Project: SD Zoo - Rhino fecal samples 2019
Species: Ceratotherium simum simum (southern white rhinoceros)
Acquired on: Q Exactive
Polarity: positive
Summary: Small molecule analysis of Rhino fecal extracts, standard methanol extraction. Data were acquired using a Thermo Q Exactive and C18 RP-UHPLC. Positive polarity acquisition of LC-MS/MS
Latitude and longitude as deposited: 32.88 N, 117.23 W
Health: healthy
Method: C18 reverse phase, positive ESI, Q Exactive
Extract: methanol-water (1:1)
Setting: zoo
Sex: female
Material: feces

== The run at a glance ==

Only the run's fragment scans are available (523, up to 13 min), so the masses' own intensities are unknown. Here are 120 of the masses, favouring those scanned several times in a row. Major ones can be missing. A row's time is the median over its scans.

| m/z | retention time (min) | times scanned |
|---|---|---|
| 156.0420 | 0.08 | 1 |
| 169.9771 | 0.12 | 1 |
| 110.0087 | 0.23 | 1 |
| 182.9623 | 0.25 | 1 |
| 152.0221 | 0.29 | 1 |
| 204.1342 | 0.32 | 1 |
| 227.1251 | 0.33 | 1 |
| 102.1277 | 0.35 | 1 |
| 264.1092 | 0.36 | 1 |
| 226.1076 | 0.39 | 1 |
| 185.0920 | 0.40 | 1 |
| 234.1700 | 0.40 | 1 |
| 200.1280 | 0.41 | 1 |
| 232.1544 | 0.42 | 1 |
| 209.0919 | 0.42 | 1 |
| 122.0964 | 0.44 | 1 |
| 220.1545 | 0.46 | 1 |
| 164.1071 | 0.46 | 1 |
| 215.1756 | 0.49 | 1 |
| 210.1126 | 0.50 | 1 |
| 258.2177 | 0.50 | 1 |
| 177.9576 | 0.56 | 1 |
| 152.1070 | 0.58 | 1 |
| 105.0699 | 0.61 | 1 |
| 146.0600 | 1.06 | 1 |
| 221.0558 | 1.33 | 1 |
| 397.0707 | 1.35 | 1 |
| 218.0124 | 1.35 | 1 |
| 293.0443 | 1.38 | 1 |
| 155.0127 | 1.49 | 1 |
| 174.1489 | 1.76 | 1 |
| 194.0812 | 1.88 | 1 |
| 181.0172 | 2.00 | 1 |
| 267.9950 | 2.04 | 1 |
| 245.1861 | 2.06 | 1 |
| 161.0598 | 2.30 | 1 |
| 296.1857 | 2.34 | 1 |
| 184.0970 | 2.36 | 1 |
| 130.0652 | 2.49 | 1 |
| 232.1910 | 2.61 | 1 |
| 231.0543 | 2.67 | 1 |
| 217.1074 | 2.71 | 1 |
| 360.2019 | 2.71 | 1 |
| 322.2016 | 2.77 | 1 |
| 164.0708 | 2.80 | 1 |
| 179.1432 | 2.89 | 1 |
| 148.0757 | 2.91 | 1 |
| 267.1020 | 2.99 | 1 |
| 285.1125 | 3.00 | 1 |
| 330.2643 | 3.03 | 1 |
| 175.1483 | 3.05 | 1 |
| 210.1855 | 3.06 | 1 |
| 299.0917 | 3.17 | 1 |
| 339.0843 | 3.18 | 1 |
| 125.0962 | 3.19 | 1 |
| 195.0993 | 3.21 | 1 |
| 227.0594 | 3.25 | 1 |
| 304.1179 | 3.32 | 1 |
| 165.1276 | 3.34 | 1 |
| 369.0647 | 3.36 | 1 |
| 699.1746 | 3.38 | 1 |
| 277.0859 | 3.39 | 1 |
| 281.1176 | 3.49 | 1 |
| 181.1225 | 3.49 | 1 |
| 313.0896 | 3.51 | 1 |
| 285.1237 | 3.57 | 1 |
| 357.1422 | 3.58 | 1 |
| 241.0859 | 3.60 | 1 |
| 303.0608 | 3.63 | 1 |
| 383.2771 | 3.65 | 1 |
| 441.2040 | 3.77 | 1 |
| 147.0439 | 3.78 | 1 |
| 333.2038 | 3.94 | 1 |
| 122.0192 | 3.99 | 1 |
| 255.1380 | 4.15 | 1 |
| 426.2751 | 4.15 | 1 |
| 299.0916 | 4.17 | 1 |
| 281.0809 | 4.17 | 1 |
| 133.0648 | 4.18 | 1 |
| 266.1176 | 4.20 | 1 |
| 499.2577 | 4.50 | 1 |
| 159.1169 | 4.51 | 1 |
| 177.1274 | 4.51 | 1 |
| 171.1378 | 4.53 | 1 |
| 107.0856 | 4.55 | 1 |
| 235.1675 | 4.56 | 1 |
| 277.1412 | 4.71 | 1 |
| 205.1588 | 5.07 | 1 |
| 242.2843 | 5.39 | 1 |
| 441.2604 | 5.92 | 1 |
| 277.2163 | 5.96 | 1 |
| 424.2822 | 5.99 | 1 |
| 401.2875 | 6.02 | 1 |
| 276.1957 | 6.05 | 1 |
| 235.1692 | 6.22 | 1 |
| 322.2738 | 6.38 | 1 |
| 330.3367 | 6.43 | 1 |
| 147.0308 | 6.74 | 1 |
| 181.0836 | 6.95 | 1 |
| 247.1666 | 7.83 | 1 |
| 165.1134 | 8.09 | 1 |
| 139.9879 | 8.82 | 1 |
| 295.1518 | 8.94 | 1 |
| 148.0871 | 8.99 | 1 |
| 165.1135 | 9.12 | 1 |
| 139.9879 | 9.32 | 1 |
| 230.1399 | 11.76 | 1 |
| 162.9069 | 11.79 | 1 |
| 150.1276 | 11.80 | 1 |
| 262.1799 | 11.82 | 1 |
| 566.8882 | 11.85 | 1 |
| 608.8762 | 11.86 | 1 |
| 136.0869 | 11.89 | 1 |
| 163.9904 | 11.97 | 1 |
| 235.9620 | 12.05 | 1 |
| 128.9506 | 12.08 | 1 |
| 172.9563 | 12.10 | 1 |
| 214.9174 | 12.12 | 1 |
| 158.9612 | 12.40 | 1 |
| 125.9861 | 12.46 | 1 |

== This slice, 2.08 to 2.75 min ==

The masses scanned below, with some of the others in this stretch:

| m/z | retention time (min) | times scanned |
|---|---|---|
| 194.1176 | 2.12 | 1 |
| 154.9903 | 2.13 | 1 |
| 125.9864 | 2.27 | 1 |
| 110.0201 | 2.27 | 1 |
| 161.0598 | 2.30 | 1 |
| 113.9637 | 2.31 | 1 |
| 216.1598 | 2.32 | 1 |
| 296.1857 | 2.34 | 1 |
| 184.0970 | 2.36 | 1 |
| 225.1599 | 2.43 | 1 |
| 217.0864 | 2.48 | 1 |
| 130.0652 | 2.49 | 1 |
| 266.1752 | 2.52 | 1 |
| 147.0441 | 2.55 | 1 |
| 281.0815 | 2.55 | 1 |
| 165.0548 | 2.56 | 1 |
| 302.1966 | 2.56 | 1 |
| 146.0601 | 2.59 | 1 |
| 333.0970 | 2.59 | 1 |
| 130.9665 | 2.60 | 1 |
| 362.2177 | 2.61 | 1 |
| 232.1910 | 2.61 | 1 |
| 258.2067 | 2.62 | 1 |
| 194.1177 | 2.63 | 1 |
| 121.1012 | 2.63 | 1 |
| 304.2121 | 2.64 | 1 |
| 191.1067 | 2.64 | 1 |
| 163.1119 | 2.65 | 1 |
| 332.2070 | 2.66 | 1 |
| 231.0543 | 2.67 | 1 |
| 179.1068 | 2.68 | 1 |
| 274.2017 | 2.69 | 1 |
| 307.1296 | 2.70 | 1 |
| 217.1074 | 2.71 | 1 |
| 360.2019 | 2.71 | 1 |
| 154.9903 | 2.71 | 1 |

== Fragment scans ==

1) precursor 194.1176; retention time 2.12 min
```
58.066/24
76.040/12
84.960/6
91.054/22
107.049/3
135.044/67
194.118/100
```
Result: [M]+ of C11H16NO2; best candidate, uncertain: (4-carboxyphenyl)methyl-trimethylazanium, C[N+](C)(C)Cc1ccc(C(=O)O)cc1. Estimated probability 0.54.
Structure candidates for C11H16NO2 [M]+, most likely first: 0.54 (4-carboxyphenyl)methyl-trimethylazanium, C[N+](C)(C)Cc1ccc(C(=O)O)cc1 | 0.06 (3-carboxyphenyl)methyl-trimethylazanium, C[N+](C)(C)Cc1cccc(C(=O)O)c1 | 0.40 not listed
Peak formulas, by exact mass: 58.066 C3H8N+ | 76.040 C2H6NO2+ | 91.054 C7H7+ | 107.049 C7H7O+ (C4H9NO lost) | 135.044 C8H7O2+ (C3H9N lost) | 194.118 precursor

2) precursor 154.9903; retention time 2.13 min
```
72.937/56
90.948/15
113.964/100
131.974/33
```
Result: Likely inorganic or metal-containing ion. Estimated probability 0.80.

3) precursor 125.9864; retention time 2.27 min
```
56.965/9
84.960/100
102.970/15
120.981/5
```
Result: Likely calcium adduct ion: CaC3H4NO2+. Estimated probability 0.65.

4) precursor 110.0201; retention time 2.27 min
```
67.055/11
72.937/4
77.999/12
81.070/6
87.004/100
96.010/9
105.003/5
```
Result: Likely inorganic or metal-containing ion. This scan alone may not settle the call. Estimated probability 0.90.

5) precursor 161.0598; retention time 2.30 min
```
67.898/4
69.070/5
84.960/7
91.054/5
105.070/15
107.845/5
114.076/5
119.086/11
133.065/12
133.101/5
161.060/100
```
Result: Ion formula C10H9O2+; adduct and structure open.

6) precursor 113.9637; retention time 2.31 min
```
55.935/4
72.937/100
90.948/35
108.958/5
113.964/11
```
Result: Likely inorganic or metal-containing ion. Estimated probability 0.80.

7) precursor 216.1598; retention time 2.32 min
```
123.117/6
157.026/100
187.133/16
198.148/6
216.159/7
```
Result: Ion formula C11H22NO3+; adduct and structure open. This scan alone may not settle the call. Some main peaks are unassigned, so the spectrum may be mixed.

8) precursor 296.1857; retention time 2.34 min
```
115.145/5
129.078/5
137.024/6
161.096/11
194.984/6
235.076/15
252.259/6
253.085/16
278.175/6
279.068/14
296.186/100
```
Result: Ion formula probably C16H26NO4+. This scan alone may not settle the call.

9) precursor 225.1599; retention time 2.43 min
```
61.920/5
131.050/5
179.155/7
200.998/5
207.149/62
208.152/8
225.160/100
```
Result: Likely formula C12H20N2O2 ([M+H]+, ion C12H21N2O2+). This scan alone may not settle the call. Estimated probability 0.71.
Peak formulas, by exact mass: 179.155 C11H19N2+ (CH2O2 lost) | 207.149 C12H19N2O+ (H2O lost) | 225.160 precursor

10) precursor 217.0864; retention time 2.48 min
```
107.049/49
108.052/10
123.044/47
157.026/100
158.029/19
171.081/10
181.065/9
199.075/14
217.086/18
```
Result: Ion formula probably C13H13O3+.

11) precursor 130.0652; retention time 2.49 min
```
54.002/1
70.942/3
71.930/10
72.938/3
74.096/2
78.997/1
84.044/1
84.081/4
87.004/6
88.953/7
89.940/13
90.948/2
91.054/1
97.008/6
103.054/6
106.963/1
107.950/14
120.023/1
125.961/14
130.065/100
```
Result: Ion formula probably C9H8N+.

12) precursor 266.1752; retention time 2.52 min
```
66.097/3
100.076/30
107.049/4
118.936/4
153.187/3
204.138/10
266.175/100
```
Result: Likely formula C15H23NO3 ([M+H]+, ion C15H24NO3+). Estimated probability 0.88.
Peak formulas, by exact mass: 100.076 C5H10NO+ | 107.049 C7H7O+ | 204.138 C13H18NO+ (C2H6O2 lost) | 266.175 precursor

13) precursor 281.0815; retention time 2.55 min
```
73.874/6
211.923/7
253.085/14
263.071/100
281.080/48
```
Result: Ion formula probably C17H13O4+. Estimated probability 0.79.
Peak formulas, by exact mass: 253.085 C16H13O3+ (CO lost) | 263.071 C17H11O3+ (H2O lost) | 281.080 precursor

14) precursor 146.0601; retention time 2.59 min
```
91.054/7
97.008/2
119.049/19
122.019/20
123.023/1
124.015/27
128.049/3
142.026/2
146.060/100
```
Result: Ion formula C9H8NO+; adduct and structure open.

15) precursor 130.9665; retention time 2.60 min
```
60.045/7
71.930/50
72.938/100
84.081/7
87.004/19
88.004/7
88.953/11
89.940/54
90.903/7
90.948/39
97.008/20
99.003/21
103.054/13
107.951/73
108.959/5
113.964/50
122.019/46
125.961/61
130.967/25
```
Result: Likely iron adduct ion: FeC2H5NO2+. Estimated probability 0.97.

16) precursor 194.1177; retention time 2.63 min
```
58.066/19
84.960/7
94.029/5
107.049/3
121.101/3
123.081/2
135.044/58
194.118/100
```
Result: [M]+ of C11H16NO2; best candidate, uncertain: (4-carboxyphenyl)methyl-trimethylazanium, C[N+](C)(C)Cc1ccc(C(=O)O)cc1. Estimated probability 0.55.
Structure candidates for C11H16NO2 [M]+, most likely first: 0.55 (4-carboxyphenyl)methyl-trimethylazanium, C[N+](C)(C)Cc1ccc(C(=O)O)cc1 | 0.06 (3-carboxyphenyl)methyl-trimethylazanium, C[N+](C)(C)Cc1cccc(C(=O)O)c1 | 0.39 not listed
Peak formulas, by exact mass: 58.066 C3H8N+ | 94.029 C5H4NO+ | 107.049 C7H7O+ (C4H9NO lost) | 121.101 C9H13+ (C2H3NO2 lost) | 123.081 C8H11O+ (C3H5NO lost) | 135.044 C8H7O2+ (C3H9N lost) | 194.118 precursor

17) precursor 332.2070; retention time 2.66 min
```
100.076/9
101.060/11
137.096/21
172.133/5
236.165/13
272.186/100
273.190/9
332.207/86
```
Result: Likely formula C16H29NO6 ([M+H]+, ion C16H30NO6+). Estimated probability 0.78.
Peak formulas, by exact mass: 100.076 C5H10NO+ | 101.060 C5H9O2+ | 137.096 C9H13O+ | 172.133 C9H18NO2+ | 236.165 C14H22NO2+ | 272.186 C14H26NO4+ (C2H4O2 lost) | 332.207 precursor

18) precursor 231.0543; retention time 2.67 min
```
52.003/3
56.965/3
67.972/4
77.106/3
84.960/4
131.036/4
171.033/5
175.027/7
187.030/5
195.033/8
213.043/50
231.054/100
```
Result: Likely metal adduct ion. Estimated probability 0.95.

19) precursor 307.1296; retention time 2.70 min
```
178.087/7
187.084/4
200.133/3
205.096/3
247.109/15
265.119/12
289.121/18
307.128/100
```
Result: Ion formula C15H19N2O5+; adduct and structure open. Estimated probability 0.96.
Peak formulas, by exact mass: 178.087 C10H12NO2+ | 247.109 C13H15N2O3+ (C2H4O2 lost) | 265.119 C13H17N2O4+ (C2H2O lost) | 307.128 precursor

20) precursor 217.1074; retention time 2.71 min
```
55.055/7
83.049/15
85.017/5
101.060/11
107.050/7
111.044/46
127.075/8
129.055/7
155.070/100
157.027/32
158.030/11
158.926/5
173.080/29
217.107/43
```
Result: Likely formula C10H16O5 ([M+H]+, ion C10H17O5+). Estimated probability 0.79.
Peak formulas, by exact mass: 55.055 C4H7+ | 83.049 C5H7O+ | 101.060 C5H9O2+ | 107.050 C7H7O+ | 111.044 C6H7O2+ | 127.075 C7H11O2+ (C3H6O3 lost) | 129.055 C6H9O3+ (C4H8O2 lost) | 155.070 C8H11O3+ (C2H6O2 lost) | 173.080 C8H13O4+ (C2H4O lost) | 217.107 precursor

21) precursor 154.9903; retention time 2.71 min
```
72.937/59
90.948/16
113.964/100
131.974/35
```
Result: Likely inorganic or metal-containing ion. Estimated probability 0.80.

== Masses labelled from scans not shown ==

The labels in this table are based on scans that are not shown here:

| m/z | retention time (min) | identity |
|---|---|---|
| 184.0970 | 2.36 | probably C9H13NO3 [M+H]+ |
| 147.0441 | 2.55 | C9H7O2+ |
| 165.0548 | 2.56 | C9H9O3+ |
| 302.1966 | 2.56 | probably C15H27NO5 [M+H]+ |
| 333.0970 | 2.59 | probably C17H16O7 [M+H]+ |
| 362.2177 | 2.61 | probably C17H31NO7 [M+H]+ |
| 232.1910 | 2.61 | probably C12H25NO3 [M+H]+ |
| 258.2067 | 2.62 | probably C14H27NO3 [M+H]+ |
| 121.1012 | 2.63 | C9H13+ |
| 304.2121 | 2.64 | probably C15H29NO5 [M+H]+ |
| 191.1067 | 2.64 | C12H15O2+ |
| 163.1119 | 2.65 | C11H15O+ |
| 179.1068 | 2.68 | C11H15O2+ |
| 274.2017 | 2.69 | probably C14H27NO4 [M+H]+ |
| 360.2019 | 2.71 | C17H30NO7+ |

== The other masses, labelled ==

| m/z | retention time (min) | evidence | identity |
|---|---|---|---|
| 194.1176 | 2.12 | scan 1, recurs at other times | tentatively (4-carboxyphenyl)methyl-trimethylazanium, C11H16NO2 [M]+, usually a lab contaminant (perhaps background, or a peak's tail) |
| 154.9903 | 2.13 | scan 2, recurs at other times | probably an inorganic or metal-containing ion (perhaps background, or a peak's tail) |
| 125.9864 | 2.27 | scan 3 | probably a calcium adduct ion |
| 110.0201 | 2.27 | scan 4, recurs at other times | probably an inorganic or metal-containing ion (perhaps background, or a peak's tail) |
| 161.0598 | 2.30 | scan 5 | probably C10H9O2+ |
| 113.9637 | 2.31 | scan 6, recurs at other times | probably an inorganic or metal-containing ion (perhaps background, or a peak's tail) |
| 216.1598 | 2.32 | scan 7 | probably C11H22NO3+ (the spectrum may be mixed) |
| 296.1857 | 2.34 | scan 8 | tentatively C16H26NO4+ |
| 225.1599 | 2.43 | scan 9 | probably C12H20N2O2 [M+H]+ |
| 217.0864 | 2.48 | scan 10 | tentatively C13H13O3+ |
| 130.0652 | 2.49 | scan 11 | tentatively C9H8N+ |
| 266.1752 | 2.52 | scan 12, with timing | probably [M+H-2H2O]+ of the molecule that gives 302.1966 (C15H27NO5) |
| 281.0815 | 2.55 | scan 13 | tentatively C17H13O4+ |
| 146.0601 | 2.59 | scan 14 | probably C9H8NO+ |
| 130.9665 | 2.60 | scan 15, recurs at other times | probably an iron adduct ion (perhaps background, or a peak's tail) |
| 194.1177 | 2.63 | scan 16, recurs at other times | tentatively (4-carboxyphenyl)methyl-trimethylazanium, C11H16NO2 [M]+, usually a lab contaminant (perhaps background, or a peak's tail) |
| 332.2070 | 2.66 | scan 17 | probably C16H29NO6 [M+H]+ |
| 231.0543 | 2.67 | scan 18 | probably a metal adduct ion |
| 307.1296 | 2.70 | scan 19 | C15H19N2O5+ |
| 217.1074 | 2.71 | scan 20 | probably C10H16O5 [M+H]+ |
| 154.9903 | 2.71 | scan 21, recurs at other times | probably an inorganic or metal-containing ion (perhaps background, or a peak's tail) |

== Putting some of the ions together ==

- At 2.56 min, 2 masses probably come from one molecule, C15H27NO5: 302.1966 [M+H]+ and 266.1752 [M+H-2H2O]+.